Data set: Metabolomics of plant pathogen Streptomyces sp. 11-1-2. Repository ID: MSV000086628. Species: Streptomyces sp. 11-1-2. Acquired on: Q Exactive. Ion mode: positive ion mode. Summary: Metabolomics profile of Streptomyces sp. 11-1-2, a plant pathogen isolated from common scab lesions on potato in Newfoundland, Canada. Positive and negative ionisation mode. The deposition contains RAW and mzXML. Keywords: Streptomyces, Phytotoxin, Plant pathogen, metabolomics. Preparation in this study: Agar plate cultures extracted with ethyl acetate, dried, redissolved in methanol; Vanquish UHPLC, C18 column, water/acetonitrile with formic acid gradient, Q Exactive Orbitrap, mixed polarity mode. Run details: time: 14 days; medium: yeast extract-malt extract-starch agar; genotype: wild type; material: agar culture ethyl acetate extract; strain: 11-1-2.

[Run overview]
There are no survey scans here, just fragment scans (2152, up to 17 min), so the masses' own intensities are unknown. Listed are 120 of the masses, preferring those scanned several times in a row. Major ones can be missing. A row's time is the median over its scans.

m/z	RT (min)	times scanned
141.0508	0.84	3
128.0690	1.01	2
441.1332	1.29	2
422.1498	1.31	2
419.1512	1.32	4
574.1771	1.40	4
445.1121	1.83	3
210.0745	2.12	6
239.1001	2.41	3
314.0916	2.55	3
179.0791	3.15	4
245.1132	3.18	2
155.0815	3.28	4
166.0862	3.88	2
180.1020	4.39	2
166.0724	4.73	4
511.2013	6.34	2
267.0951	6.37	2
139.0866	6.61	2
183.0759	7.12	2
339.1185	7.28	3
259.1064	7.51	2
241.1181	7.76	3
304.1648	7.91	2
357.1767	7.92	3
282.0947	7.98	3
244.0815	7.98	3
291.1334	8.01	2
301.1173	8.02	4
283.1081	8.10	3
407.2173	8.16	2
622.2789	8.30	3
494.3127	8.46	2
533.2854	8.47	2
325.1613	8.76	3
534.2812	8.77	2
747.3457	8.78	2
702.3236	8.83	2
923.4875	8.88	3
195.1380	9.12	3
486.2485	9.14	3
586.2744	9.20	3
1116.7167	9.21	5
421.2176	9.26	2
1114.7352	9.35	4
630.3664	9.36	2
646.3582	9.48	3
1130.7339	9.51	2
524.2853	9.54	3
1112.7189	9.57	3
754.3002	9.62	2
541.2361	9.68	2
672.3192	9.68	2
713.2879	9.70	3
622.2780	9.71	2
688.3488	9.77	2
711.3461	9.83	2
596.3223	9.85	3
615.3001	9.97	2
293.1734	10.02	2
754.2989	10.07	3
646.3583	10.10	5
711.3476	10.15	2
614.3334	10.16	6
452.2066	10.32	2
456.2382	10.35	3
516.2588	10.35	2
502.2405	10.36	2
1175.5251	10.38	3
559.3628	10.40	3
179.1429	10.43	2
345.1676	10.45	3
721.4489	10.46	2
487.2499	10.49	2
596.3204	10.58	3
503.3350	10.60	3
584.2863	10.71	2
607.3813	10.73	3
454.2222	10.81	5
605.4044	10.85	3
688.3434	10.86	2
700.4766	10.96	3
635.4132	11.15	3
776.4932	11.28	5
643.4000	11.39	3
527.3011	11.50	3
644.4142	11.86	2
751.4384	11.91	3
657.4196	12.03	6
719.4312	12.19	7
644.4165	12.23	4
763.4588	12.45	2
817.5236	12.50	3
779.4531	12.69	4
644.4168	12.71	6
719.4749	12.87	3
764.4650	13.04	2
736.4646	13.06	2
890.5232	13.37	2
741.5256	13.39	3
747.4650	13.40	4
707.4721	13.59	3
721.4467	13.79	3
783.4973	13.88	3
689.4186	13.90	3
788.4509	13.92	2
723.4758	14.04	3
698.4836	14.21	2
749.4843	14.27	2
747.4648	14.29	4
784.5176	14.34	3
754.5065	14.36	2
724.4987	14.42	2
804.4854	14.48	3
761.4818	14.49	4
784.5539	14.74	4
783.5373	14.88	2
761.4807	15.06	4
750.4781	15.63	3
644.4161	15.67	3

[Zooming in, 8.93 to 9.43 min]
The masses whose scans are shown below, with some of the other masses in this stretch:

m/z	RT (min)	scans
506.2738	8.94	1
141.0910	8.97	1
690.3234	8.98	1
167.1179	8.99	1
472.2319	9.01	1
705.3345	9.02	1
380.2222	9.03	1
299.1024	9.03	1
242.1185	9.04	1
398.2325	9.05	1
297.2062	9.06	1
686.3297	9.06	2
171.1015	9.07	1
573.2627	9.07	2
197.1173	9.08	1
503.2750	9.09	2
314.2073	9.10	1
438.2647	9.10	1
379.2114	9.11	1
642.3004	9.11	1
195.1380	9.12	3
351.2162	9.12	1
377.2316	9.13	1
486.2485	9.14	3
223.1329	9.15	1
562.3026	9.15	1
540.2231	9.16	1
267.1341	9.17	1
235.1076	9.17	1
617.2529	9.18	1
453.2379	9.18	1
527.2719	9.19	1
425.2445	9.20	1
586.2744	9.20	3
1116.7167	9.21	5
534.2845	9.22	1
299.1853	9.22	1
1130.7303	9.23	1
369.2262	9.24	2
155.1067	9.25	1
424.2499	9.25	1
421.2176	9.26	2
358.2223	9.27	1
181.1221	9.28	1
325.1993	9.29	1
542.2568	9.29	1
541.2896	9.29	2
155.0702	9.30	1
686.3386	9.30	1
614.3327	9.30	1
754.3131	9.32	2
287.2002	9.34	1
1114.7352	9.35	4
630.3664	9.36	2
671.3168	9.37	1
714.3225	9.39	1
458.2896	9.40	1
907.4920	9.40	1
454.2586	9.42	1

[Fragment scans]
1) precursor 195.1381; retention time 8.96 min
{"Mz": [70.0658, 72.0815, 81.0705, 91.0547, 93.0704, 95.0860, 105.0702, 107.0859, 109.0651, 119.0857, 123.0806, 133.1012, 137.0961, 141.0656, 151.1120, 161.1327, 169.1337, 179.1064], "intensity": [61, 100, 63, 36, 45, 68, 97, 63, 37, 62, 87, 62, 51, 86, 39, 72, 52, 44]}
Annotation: Low-mass fragments fit 161.1327 C12H17+, 151.1120 C10H15O+, 137.0961 C9H13O+, 133.1012 C10H13+, 123.0806 C8H11O+, 119.0857 C9H11+, 109.0651 C7H9O+, 107.0859 C8H11+, 105.0702 C8H9+, 95.0860 C7H11+, 93.0704 C7H9+, 91.0547 C7H7+, 81.0705 C6H9+. Possible markers: 91.0547 (benzyl or tropylium).

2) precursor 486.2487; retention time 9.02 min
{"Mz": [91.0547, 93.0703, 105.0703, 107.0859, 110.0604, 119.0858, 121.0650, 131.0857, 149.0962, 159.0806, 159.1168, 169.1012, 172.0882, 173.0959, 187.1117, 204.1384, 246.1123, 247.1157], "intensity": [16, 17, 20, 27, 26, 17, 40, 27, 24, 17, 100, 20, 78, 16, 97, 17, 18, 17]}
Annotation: Tentative composition C27H36NO7+. Estimated probability 0.60.
Fragment ions:
  91.0547: C7H7+
  93.0703: C7H9+
  105.0703: C8H9+
  107.0859: C8H11+
  110.0604: C6H8NO+
  119.0858: C9H11+
  121.0650: C8H9O+
  131.0857: C10H11+
  149.0962: C10H13O+
  159.0806: C11H11O+
  159.1168: C12H15+
  169.1012: C13H13+
  172.0882: C12H12O+•
  173.0959: C12H13O+
  187.1117: C13H15O+
  204.1384: C13H18NO+
  246.1123: C14H16NO3+

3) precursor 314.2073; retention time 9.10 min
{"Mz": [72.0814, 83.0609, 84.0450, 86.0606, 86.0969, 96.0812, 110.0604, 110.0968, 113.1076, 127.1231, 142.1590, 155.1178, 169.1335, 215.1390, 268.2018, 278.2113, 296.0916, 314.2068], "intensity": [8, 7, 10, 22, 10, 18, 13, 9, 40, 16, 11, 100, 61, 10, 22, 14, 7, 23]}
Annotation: Ion C15H28N3O4+, likely [M+H]+ of C15H27N3O4; structure open. Estimated probability 0.84.
Fragment ions:
  72.0814: C4H10N+
  83.0609: C4H7N2+
  84.0450: C4H6NO+
  86.0606: C4H8NO+
  86.0969: C5H12N+
  96.0812: C6H10N+
  110.0604: C6H8NO+
  110.0968: C7H12N+
  113.1076: C6H13N2+
  127.1231: C7H15N2+ loss of C8H13NO4
  142.1590: C9H20N+ loss of C6H8N2O4
  155.1178: C8H15N2O+ loss of C7H13NO3
  169.1335: C9H17N2O+ loss of C6H11NO3
  215.1390: C10H19N2O3+ loss of C5H9NO
  268.2018: C14H26N3O2+ loss of CH2O2
  314.2068: C15H28N3O4+ precursor

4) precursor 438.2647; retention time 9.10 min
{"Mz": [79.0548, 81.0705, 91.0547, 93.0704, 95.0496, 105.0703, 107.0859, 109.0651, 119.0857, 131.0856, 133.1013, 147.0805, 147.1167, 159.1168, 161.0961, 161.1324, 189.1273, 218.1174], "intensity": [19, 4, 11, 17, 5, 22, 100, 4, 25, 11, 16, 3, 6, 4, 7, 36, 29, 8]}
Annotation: Low-mass fragments fit 161.1324 C12H17+, 161.0961 C11H13O+, 147.1167 C11H15+, 133.1013 C10H13+, 131.0856 C10H11+, 119.0857 C9H11+, 107.0859 C8H11+, 105.0703 C8H9+, 93.0704 C7H9+, 91.0547 C7H7+, 79.0548 C6H7+. Ranked ion formulas (unconfirmed): C27H36NO4+, score 0.48.

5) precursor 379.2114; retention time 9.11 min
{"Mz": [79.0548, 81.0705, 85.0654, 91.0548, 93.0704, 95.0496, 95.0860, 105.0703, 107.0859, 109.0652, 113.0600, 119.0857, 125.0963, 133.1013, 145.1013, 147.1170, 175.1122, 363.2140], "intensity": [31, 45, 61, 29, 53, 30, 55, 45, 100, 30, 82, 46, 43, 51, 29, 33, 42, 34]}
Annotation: Ion C21H31O6+, likely [M+H]+ of C21H30O6; structure open. Estimated probability 0.84.
Fragment ions:
  79.0548: C6H7+
  81.0705: C6H9+
  85.0654: C5H9O+
  91.0548: C7H7+
  93.0704: C7H9+
  95.0496: C6H7O+
  95.0860: C7H11+
  105.0703: C8H9+
  107.0859: C8H11+
  109.0652: C7H9O+
  113.0600: C6H9O2+
  119.0857: C9H11+
  125.0963: C8H13O+
  133.1013: C10H13+
  145.1013: C11H13+
  147.1170: C11H15+
  175.1122: C12H15O+

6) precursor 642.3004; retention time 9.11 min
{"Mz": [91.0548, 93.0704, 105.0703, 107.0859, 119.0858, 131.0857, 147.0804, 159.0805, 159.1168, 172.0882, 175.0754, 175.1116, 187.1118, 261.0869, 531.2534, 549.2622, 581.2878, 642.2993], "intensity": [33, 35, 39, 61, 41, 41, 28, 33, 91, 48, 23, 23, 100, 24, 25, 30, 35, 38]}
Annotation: Low-mass fragments fit 159.1168 C12H15+, 147.0804 C10H11O+, 131.0857 C10H11+, 119.0858 C9H11+, 107.0859 C8H11+, 105.0703 C8H9+, 93.0704 C7H9+, 91.0548 C7H7+. Possible markers: 91.0548 (benzyl or tropylium).

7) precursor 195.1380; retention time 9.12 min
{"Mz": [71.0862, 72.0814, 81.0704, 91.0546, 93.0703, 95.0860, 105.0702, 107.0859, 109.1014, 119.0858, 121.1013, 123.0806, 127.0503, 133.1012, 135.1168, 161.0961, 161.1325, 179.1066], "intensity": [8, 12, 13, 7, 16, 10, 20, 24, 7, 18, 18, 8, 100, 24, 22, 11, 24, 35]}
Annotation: Ion C12H19O2+, likely [M+H]+ of C12H18O2; structure open. Estimated probability 0.71.
Fragment ions:
  71.0862: C5H11+ loss of C7H8O2
  81.0704: C6H9+ loss of C6H10O2
  91.0546: C7H7+ loss of C5H12O2
  93.0703: C7H9+ loss of C5H10O2
  95.0860: C7H11+ loss of C5H8O2
  105.0702: C8H9+ loss of C4H10O2
  107.0859: C8H11+ loss of C4H8O2
  109.1014: C8H13+ loss of C4H6O2
  119.0858: C9H11+ loss of C3H8O2
  121.1013: C9H13+ loss of C3H6O2
  123.0806: C8H11O+ loss of C4H8O
  133.1012: C10H13+ loss of C2H6O2
  135.1168: C10H15+ loss of C2H4O2
  161.0961: C11H13O+
  179.1066: C11H15O2+ loss of CH4
Candidates for C12H18O2 [M+H]+, with the chance of each:
  C=C(C)C1CC=C(C)C(OC(C)=O)C1 (0.39)
  other (0.61)

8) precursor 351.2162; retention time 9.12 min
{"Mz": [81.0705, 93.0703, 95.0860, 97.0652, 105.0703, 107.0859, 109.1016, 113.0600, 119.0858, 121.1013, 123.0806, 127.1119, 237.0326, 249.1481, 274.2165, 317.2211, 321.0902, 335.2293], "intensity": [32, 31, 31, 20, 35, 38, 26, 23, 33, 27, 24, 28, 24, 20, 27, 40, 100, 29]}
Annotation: Ion C20H31O5+, likely [M+H]+ of C20H30O5; structure open. Estimated probability 0.84.
Fragment ions:
  81.0705: C6H9+
  93.0703: C7H9+
  95.0860: C7H11+
  97.0652: C6H9O+
  105.0703: C8H9+
  107.0859: C8H11+
  109.1016: C8H13+
  113.0600: C6H9O2+
  119.0858: C9H11+
  121.1013: C9H13+
  123.0806: C8H11O+
  127.1119: C8H15O+
  249.1481: C15H21O3+ loss of C5H10O2

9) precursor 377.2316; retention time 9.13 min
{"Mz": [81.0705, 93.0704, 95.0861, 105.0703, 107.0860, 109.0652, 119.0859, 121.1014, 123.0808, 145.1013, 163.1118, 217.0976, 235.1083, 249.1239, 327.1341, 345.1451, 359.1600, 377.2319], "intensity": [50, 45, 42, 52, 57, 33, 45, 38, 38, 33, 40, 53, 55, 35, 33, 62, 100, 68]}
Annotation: Composition C22H33O5+; not identified further. Estimated probability 0.93.
Fragment ions:
  81.0705: C6H9+
  93.0704: C7H9+
  95.0861: C7H11+
  105.0703: C8H9+
  107.0860: C8H11+
  109.0652: C7H9O+
  119.0859: C9H11+
  121.1014: C9H13+
  123.0808: C8H11O+
  145.1013: C11H13+
  163.1118: C11H15O+
  377.2319: C22H33O5+ precursor

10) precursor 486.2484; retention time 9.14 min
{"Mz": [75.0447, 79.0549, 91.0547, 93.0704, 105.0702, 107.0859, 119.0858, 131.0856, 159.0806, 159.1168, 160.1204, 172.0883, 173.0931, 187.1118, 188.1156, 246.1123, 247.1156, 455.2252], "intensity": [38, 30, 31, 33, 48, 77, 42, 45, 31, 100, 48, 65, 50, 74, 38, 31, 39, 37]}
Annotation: Tentative composition C27H36NO7+. Estimated probability 0.56.
Fragment ions:
  75.0447: C3H7O2+
  79.0549: C6H7+
  91.0547: C7H7+
  93.0704: C7H9+
  105.0702: C8H9+
  107.0859: C8H11+
  119.0858: C9H11+
  131.0856: C10H11+
  159.0806: C11H11O+
  159.1168: C12H15+
  172.0883: C12H12O+•
  187.1118: C13H15O+
  246.1123: C14H16NO3+

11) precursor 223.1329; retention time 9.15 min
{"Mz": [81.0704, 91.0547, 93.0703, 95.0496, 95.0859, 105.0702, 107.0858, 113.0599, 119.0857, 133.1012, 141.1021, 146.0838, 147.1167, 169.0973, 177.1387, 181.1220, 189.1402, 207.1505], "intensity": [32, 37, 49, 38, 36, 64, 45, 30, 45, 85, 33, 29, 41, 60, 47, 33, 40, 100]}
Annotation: Composition C13H19O3+; not identified further. Estimated probability 0.97.
Fragment ions:
  81.0704: C6H9+ loss of C7H10O3
  91.0547: C7H7+ loss of C6H12O3
  93.0703: C7H9+ loss of C6H10O3
  95.0496: C6H7O+ loss of C7H12O2
  95.0859: C7H11+ loss of C6H8O3
  105.0702: C8H9+ loss of C5H10O3
  107.0858: C8H11+ loss of C5H8O3
  113.0599: C6H9O2+ loss of C7H10O
  119.0857: C9H11+ loss of C4H8O3
  133.1012: C10H13+ loss of C3H6O3
  147.1167: C11H15+ loss of C2H4O3
  181.1220: C11H17O2+ loss of C2H2O

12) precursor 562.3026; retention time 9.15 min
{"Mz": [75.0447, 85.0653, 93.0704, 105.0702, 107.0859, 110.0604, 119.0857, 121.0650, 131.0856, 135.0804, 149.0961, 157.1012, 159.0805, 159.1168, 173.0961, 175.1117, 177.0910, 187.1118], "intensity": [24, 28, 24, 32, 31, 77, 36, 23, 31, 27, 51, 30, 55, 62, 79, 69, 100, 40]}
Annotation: Low-mass fragments fit 159.1168 C12H15+, 159.0805 C11H11O+, 157.1012 C12H13+, 149.0961 C10H13O+, 135.0804 C9H11O+, 131.0856 C10H11+, 121.0650 C8H9O+, 119.0857 C9H11+, 110.0604 C6H8NO+, 107.0859 C8H11+, 105.0702 C8H9+, 93.0704 C7H9+, 85.0653 C5H9O+. Ranked ion formulas (unconfirmed): C30H44NO9+, score 0.18.

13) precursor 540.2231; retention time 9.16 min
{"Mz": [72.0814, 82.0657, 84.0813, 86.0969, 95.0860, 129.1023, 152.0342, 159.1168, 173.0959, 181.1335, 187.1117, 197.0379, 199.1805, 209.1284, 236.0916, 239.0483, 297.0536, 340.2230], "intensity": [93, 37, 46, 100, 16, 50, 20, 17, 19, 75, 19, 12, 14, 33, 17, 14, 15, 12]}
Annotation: Low-mass fragments fit 173.0959 C12H13O+, 159.1168 C12H15+, 152.0342 C7H6NO3+, 129.1023 C6H13N2O+, 95.0860 C7H11+, 86.0969 C5H12N+, 84.0813 C5H10N+, 82.0657 C5H8N+. Possible markers: 86.0969 (leucine or isoleucine immonium), 84.0813 (lysine or pipecolate immonium).

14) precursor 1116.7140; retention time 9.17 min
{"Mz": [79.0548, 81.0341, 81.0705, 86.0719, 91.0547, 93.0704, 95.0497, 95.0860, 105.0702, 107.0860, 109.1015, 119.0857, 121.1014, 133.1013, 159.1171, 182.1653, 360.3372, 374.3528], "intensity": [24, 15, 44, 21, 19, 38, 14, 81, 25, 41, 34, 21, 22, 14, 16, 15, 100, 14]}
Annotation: Tentatively CC(=CCCCCCNC(=N)N)CC(C)C1OC(=O)C(C)C(O)C=CC(C)C(O)CC(O)C(C)C(O)CCC(C)C(O)CC2(O)OC(CC(OC(=O)CC(=O)O)CC(O)CC(O)C(C)C(O)C(C)=CCCC1C)CC(O)C2O or a related isomer (C57H101N3O18, [M+H]+). Estimated probability 0.52.
Fragment ions:
  79.0548: C6H7+
  81.0341: C5H5O+
  81.0705: C6H9+
  86.0719: C3H8N3+
  91.0547: C7H7+
  93.0704: C7H9+
  95.0497: C6H7O+
  95.0860: C7H11+
  105.0702: C8H9+
  107.0860: C8H11+
  109.1015: C8H13+
  119.0857: C9H11+
  121.1014: C9H13+
  133.1013: C10H13+
  159.1171: C12H15+
  182.1653: C10H20N3+
  360.3372: C23H42N3+
  374.3528: C24H44N3+
Candidates for C57H101N3O18 [M+H]+, with the chance of each:
  CC(=CCCCCCNC(=N)N)CC(C)C1OC(=O)C(C)C(O)C=CC(C)C(O)CC(O)C(C)C(O)CCC(C)C(O)CC2(O)OC(CC(OC(=O)CC(=O)O)CC(O)CC(O)C(C)C(O)C(C)=CCCC1C)CC(O)C2O (0.07)
  Guanidylfungin B, CC(=CCCCCCNC(=N)N)CC(C)C1OC(=O)C(C)C(OC(=O)CC(=O)O)C=CC(C)C(O)CC(O)C(C)C(O)CCC(C)C(O)CC2(O)OC(CC(O)CC(O)CC(O)C(C)C(O)C(C)=CCCC1C)CC(O)C2O (0.05)
  other (0.88)

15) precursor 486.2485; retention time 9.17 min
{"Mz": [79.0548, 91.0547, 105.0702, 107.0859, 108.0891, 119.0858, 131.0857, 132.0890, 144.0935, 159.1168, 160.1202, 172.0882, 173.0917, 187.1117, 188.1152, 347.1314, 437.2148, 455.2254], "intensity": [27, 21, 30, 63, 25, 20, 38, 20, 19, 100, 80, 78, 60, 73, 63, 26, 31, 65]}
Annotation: Tentative composition C27H36NO7+. Estimated probability 0.56.
Fragment ions:
  79.0548: C6H7+
  91.0547: C7H7+
  105.0702: C8H9+
  107.0859: C8H11+
  119.0858: C9H11+
  131.0857: C10H11+
  144.0935: C11H12+•
  159.1168: C12H15+
  172.0882: C12H12O+•
  187.1117: C13H15O+

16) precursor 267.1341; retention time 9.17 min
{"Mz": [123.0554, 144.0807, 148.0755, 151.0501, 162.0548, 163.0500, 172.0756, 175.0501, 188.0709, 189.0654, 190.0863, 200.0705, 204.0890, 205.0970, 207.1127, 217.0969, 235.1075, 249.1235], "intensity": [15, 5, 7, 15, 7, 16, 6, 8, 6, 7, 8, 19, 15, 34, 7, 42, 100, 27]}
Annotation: Tentative composition C13H19N2O4+. Estimated probability 0.58.
Fragment ions:
  123.0554: C6H7N2O+ loss of C7H12O3
  144.0807: C10H10N+ loss of C3H9NO4
  148.0755: C9H10NO+ loss of C4H9NO3
  151.0501: C7H7N2O2+ loss of C6H12O2
  162.0548: C9H8NO2+ loss of C4H11NO2
  163.0500: C8H7N2O2+ loss of C5H12O2
  172.0756: C11H10NO+
  188.0709: C11H10NO2+
  189.0654: C10H9N2O2+
  190.0863: C11H12NO2+ loss of C2H7NO2
  200.0705: C12H10NO2+
  204.0890: C11H12N2O2+•
  205.0970: C11H13N2O2+ loss of C2H6O2
  207.1127: C11H15N2O2+ loss of C2H4O2
  217.0969: C12H13N2O2+
  235.1075: C12H15N2O3+ loss of CH4O
  249.1235: C13H17N2O3+ loss of H2O

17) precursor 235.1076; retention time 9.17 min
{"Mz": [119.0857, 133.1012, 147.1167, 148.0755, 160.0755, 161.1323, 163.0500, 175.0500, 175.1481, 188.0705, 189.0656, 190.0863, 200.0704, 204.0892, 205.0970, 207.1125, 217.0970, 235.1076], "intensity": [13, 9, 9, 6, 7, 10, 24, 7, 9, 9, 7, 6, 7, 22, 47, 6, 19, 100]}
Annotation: Composition C12H15N2O3+; not identified further. Estimated probability 0.99.
Fragment ions:
  119.0857: C9H11+ loss of C3H4N2O3
  133.1012: C10H13+ loss of C2H2N2O3
  147.1167: C11H15+ loss of CN2O3
  148.0755: C9H10NO+ loss of C3H5NO2
  160.0755: C10H10NO+ loss of C2H5NO2
  163.0500: C8H7N2O2+ loss of C4H8O
  175.0500: C9H7N2O2+ loss of C3H8O
  188.0705: C11H10NO2+ loss of CH5NO
  189.0656: C10H9N2O2+ loss of C2H6O
  190.0863: C11H12NO2+ loss of CH3NO
  200.0704: C12H10NO2+ loss of H2O + NH3
  204.0892: C11H12N2O2+•
  205.0970: C11H13N2O2+ loss of CH2O
  207.1125: C11H15N2O2+ loss of CO
  217.0970: C12H13N2O2+ loss of H2O
  235.1076: C12H15N2O3+ precursor

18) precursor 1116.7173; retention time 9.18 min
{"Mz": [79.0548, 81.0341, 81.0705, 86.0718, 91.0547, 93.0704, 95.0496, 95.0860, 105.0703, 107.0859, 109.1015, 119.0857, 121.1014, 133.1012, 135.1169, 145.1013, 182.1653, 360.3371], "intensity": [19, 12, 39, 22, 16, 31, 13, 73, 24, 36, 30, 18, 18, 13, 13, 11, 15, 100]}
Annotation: Tentatively CC(=CCCCCCNC(=N)N)CC(C)C1OC(=O)C(C)C(O)C=CC(C)C(O)CC(O)C(C)C(O)CCC(C)C(O)CC2(O)OC(CC(OC(=O)CC(=O)O)CC(O)CC(O)C(C)C(O)C(C)=CCCC1C)CC(O)C2O or a related isomer (C57H101N3O18, [M+H]+). Estimated probability 0.52. Class: Macrolides and analogues.
Fragment ions:
  79.0548: C6H7+
  81.0341: C5H5O+
  81.0705: C6H9+
  86.0718: C3H8N3+
  91.0547: C7H7+
  93.0704: C7H9+
  95.0496: C6H7O+
  95.0860: C7H11+
  105.0703: C8H9+
  107.0859: C8H11+
  109.1015: C8H13+
  119.0857: C9H11+
  121.1014: C9H13+
  133.1012: C10H13+
  135.1169: C10H15+
  145.1013: C11H13+
  182.1653: C10H20N3+
  360.3371: C23H42N3+
Candidates for C57H101N3O18 [M+H]+, with the chance of each:
  CC(=CCCCCCNC(=N)N)CC(C)C1OC(=O)C(C)C(O)C=CC(C)C(O)CC(O)C(C)C(O)CCC(C)C(O)CC2(O)OC(CC(OC(=O)CC(=O)O)CC(O)CC(O)C(C)C(O)C(C)=CCCC1C)CC(O)C2O (0.07)
  Guanidylfungin B, CC(=CCCCCCNC(=N)N)CC(C)C1OC(=O)C(C)C(OC(=O)CC(=O)O)C=CC(C)C(O)CC(O)C(C)C(O)CCC(C)C(O)CC2(O)OC(CC(O)CC(O)CC(O)C(C)C(O)C(C)=CCCC1C)CC(O)C2O (0.05)
  other (0.88)

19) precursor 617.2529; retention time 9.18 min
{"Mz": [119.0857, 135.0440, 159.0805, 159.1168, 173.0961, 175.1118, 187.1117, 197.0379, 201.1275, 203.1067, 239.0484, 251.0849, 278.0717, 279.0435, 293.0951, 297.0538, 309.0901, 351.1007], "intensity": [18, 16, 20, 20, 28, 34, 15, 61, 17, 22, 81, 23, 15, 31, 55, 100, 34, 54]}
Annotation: Low-mass fragments fit 159.1168 C12H15+, 119.0857 C9H11+.

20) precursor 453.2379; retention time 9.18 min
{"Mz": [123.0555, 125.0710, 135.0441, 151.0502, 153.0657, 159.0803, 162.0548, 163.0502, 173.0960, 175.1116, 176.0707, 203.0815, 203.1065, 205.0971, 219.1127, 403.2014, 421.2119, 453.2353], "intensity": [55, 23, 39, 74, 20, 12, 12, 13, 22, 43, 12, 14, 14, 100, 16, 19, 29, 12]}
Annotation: Tentative composition C26H33N2O5+. Estimated probability 0.79.
Fragment ions:
  123.0555: C6H7N2O+
  125.0710: C6H9N2O+
  135.0441: C8H7O2+
  151.0502: C7H7N2O2+
  153.0657: C7H9N2O2+
  159.0803: C11H11O+
  162.0548: C9H8NO2+
  163.0502: C8H7N2O2+
  173.0960: C12H13O+
  175.1116: C12H15O+
  176.0707: C10H10NO2+
  203.0815: C11H11N2O2+
  203.1065: C13H15O2+
  205.0971: C11H13N2O2+
  219.1127: C12H15N2O2+
  403.2014: C25H27N2O3+
  421.2119: C25H29N2O4+ loss of CH4O
  453.2353: C26H33N2O5+ precursor

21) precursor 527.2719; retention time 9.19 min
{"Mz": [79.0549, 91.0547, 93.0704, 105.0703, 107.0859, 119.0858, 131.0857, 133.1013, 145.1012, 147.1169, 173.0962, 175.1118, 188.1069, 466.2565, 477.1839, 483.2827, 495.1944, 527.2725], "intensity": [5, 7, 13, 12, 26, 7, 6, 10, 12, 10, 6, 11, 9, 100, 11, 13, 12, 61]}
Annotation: Losses from the precursor: CO2 to 483.2827. Low-mass fragments fit 147.1169 C11H15+, 145.1012 C11H13+, 133.1013 C10H13+, 131.0857 C10H11+, 119.0858 C9H11+, 107.0859 C8H11+, 105.0703 C8H9+, 93.0704 C7H9+, 91.0547 C7H7+.

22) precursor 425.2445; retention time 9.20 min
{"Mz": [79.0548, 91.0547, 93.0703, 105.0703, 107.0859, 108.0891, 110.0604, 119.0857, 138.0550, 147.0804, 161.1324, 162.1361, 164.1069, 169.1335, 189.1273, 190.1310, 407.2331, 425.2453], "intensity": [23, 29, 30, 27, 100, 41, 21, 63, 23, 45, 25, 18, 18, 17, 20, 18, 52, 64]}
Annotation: Ranked ion formulas (unconfirmed): C25H33N2O4+, score 0.72. The first would be C25H32N2O4 as [M+H]+. If C25H33N2O4+: assigned ions: 407.2331 C25H31N2O3+, 189.1273 C13H17O+, 169.1335 C9H17N2O+, 164.1069 C10H14NO+, 161.1324 C12H17+, 147.0804 C10H11O+, 138.0550 C7H8NO2+, 119.0857 C9H11+, 110.0604 C6H8NO+, 107.0859 C8H11+, 105.0703 C8H9+, 93.0703 C7H9+, 91.0547 C7H7+, 79.0548 C6H7+.

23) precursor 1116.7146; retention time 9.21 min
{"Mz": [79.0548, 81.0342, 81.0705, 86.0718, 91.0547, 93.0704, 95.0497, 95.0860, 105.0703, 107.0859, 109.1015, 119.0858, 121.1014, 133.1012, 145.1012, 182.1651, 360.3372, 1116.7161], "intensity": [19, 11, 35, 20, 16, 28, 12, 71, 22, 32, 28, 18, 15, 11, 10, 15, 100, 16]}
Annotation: Tentatively CC(=CCCCCCNC(=N)N)CC(C)C1OC(=O)C(C)C(O)C=CC(C)C(O)CC(O)C(C)C(O)CCC(C)C(O)CC2(O)OC(CC(OC(=O)CC(=O)O)CC(O)CC(O)C(C)C(O)C(C)=CCCC1C)CC(O)C2O or a related isomer (C57H101N3O18, [M+H]+). Estimated probability 0.52.
Fragment ions:
  79.0548: C6H7+
  81.0342: C5H5O+
  81.0705: C6H9+
  86.0718: C3H8N3+
  91.0547: C7H7+
  93.0704: C7H9+
  95.0497: C6H7O+
  95.0860: C7H11+
  105.0703: C8H9+
  107.0859: C8H11+
  109.1015: C8H13+
  119.0858: C9H11+
  121.1014: C9H13+
  133.1012: C10H13+
  145.1012: C11H13+
  182.1651: C10H20N3+
  360.3372: C23H42N3+
  1116.7161: C57H102N3O18+ precursor
Candidates for C57H101N3O18 [M+H]+, with the chance of each:
  CC(=CCCCCCNC(=N)N)CC(C)C1OC(=O)C(C)C(O)C=CC(C)C(O)CC(O)C(C)C(O)CCC(C)C(O)CC2(O)OC(CC(OC(=O)CC(=O)O)CC(O)CC(O)C(C)C(O)C(C)=CCCC1C)CC(O)C2O (0.07)
  Guanidylfungin B, CC(=CCCCCCNC(=N)N)CC(C)C1OC(=O)C(C)C(OC(=O)CC(=O)O)C=CC(C)C(O)CC(O)C(C)C(O)CCC(C)C(O)CC2(O)OC(CC(O)CC(O)CC(O)C(C)C(O)C(C)=CCCC1C)CC(O)C2O (0.05)
  other (0.88)

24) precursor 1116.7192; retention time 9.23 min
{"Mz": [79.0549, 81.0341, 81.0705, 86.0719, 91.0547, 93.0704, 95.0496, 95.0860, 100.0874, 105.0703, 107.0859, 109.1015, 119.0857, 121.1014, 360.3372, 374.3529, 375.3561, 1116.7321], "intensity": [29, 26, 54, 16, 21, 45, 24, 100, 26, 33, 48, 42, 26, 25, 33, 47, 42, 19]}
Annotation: Tentatively CC(=CCCCCCNC(=N)N)CC(C)C1OC(=O)C(C)C(O)C=CC(C)C(O)CC(O)C(C)C(O)CCC(C)C(O)CC2(O)OC(CC(OC(=O)CC(=O)O)CC(O)CC(O)C(C)C(O)C(C)=CCCC1C)CC(O)C2O or a related isomer (C57H101N3O18, [M+H]+). Estimated probability 0.52.
Fragment ions:
  79.0549: C6H7+
  81.0341: C5H5O+
  81.0705: C6H9+
  86.0719: C3H8N3+
  91.0547: C7H7+
  93.0704: C7H9+
  95.0496: C6H7O+
  95.0860: C7H11+
  100.0874: C4H10N3+
  105.0703: C8H9+
  107.0859: C8H11+
  109.1015: C8H13+
  119.0857: C9H11+
  121.1014: C9H13+
  360.3372: C23H42N3+
  374.3529: C24H44N3+
Candidates for C57H101N3O18 [M+H]+, with the chance of each:
  CC(=CCCCCCNC(=N)N)CC(C)C1OC(=O)C(C)C(O)C=CC(C)C(O)CC(O)C(C)C(O)CCC(C)C(O)CC2(O)OC(CC(OC(=O)CC(=O)O)CC(O)CC(O)C(C)C(O)C(C)=CCCC1C)CC(O)C2O (0.07)
  Guanidylfungin B, CC(=CCCCCCNC(=N)N)CC(C)C1OC(=O)C(C)C(OC(=O)CC(=O)O)C=CC(C)C(O)CC(O)C(C)C(O)CCC(C)C(O)CC2(O)OC(CC(O)CC(O)CC(O)C(C)C(O)C(C)=CCCC1C)CC(O)C2O (0.05)
  other (0.88)

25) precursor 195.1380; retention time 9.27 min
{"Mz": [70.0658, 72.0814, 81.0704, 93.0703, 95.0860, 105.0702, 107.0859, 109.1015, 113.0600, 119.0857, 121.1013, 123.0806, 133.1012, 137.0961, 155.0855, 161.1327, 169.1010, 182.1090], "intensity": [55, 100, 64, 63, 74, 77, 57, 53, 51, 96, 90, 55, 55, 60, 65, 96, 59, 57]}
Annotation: Low-mass fragments fit 161.1327 C12H17+, 137.0961 C9H13O+, 133.1012 C10H13+, 123.0806 C8H11O+, 121.1013 C9H13+, 119.0857 C9H11+, 113.0600 C6H9O2+, 109.1015 C8H13+, 107.0859 C8H11+, 105.0702 C8H9+, 95.0860 C7H11+, 93.0703 C7H9+, 81.0704 C6H9+.

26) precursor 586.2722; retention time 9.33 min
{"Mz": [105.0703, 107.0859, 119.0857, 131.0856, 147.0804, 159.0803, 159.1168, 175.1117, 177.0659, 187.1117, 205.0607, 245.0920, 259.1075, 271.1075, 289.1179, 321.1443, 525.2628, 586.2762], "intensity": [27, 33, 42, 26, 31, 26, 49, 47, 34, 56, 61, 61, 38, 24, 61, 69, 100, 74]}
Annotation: Low-mass fragments fit 159.1168 C12H15+, 159.0803 C11H11O+, 147.0804 C10H11O+, 131.0856 C10H11+, 119.0857 C9H11+, 107.0859 C8H11+, 105.0703 C8H9+.

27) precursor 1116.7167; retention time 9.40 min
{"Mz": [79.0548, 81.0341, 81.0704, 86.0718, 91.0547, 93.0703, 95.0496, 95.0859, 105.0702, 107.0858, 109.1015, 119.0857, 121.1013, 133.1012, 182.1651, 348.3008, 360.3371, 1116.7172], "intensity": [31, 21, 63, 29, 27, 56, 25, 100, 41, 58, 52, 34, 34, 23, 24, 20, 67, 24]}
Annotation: Tentatively CC(=CCCCCCNC(=N)N)CC(C)C1OC(=O)C(C)C(O)C=CC(C)C(O)CC(O)C(C)C(O)CCC(C)C(O)CC2(O)OC(CC(OC(=O)CC(=O)O)CC(O)CC(O)C(C)C(O)C(C)=CCCC1C)CC(O)C2O or a related isomer (C57H101N3O18, [M+H]+). Estimated probability 0.52.
Fragment ions:
  79.0548: C6H7+
  81.0341: C5H5O+
  81.0704: C6H9+
  86.0718: C3H8N3+
  91.0547: C7H7+
  93.0703: C7H9+
  95.0496: C6H7O+
  95.0859: C7H11+
  105.0702: C8H9+
  107.0858: C8H11+
  109.1015: C8H13+
  119.0857: C9H11+
  121.1013: C9H13+
  133.1012: C10H13+
  182.1651: C10H20N3+
  348.3008: C21H38N3O+
  360.3371: C23H42N3+
  1116.7172: C57H102N3O18+ precursor
Candidates for C57H101N3O18 [M+H]+, with the chance of each:
  CC(=CCCCCCNC(=N)N)CC(C)C1OC(=O)C(C)C(O)C=CC(C)C(O)CC(O)C(C)C(O)CCC(C)C(O)CC2(O)OC(CC(OC(=O)CC(=O)O)CC(O)CC(O)C(C)C(O)C(C)=CCCC1C)CC(O)C2O (0.07)
  Guanidylfungin B, CC(=CCCCCCNC(=N)N)CC(C)C1OC(=O)C(C)C(OC(=O)CC(=O)O)C=CC(C)C(O)CC(O)C(C)C(O)CCC(C)C(O)CC2(O)OC(CC(O)CC(O)CC(O)C(C)C(O)C(C)=CCCC1C)CC(O)C2O (0.05)
  other (0.88)

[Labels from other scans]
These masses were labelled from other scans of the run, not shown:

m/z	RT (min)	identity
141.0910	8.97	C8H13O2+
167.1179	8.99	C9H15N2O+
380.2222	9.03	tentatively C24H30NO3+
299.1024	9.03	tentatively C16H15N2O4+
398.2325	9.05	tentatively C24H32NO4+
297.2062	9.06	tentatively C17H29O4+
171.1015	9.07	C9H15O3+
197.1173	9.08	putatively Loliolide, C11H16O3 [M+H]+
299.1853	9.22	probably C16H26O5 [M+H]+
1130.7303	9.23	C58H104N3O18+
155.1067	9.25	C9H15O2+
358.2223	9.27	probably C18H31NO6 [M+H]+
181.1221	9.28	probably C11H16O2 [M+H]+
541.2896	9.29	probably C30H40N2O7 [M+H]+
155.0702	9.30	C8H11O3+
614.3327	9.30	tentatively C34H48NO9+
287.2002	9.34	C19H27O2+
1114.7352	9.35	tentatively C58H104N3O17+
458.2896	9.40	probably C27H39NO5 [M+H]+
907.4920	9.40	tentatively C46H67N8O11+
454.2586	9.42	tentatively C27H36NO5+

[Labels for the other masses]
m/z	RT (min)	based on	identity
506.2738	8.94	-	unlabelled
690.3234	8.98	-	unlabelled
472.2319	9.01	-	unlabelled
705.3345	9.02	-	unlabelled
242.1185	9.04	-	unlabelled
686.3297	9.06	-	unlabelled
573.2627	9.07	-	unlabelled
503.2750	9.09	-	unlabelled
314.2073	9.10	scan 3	probably C15H27N3O4 [M+H]+
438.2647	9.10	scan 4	unlabelled
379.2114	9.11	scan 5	probably C21H30O6 [M+H]+
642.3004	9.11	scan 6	unlabelled
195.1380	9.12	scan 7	probably C12H18O2 [M+H]+
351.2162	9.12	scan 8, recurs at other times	probably C20H30O5 [M+H]+ (perhaps background, or a peak's tail)
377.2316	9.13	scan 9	C22H33O5+
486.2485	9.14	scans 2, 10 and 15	tentatively C27H36NO7+
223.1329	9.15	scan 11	C13H19O3+
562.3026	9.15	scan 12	unlabelled
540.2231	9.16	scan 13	unlabelled
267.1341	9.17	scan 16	tentatively C13H19N2O4+
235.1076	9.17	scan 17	C12H15N2O3+
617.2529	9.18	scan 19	unlabelled
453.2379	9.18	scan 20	tentatively C26H33N2O5+
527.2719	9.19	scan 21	unlabelled
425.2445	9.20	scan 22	unlabelled
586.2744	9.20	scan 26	unlabelled
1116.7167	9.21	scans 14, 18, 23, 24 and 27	tentatively CC(=CCCCCCNC(=N)N)CC(C)C1OC(=O)C(C)C(O)C=CC(C)C(O)CC(O)C(C)C(O)CCC(C)C(O)CC2(O)OC(CC(OC(=O)CC(=O)O)CC(O)CC(O)C(C)C(O)C(C)=CCCC1C)CC(O)C2O or an isomer, C57H101N3O18 [M+H]+
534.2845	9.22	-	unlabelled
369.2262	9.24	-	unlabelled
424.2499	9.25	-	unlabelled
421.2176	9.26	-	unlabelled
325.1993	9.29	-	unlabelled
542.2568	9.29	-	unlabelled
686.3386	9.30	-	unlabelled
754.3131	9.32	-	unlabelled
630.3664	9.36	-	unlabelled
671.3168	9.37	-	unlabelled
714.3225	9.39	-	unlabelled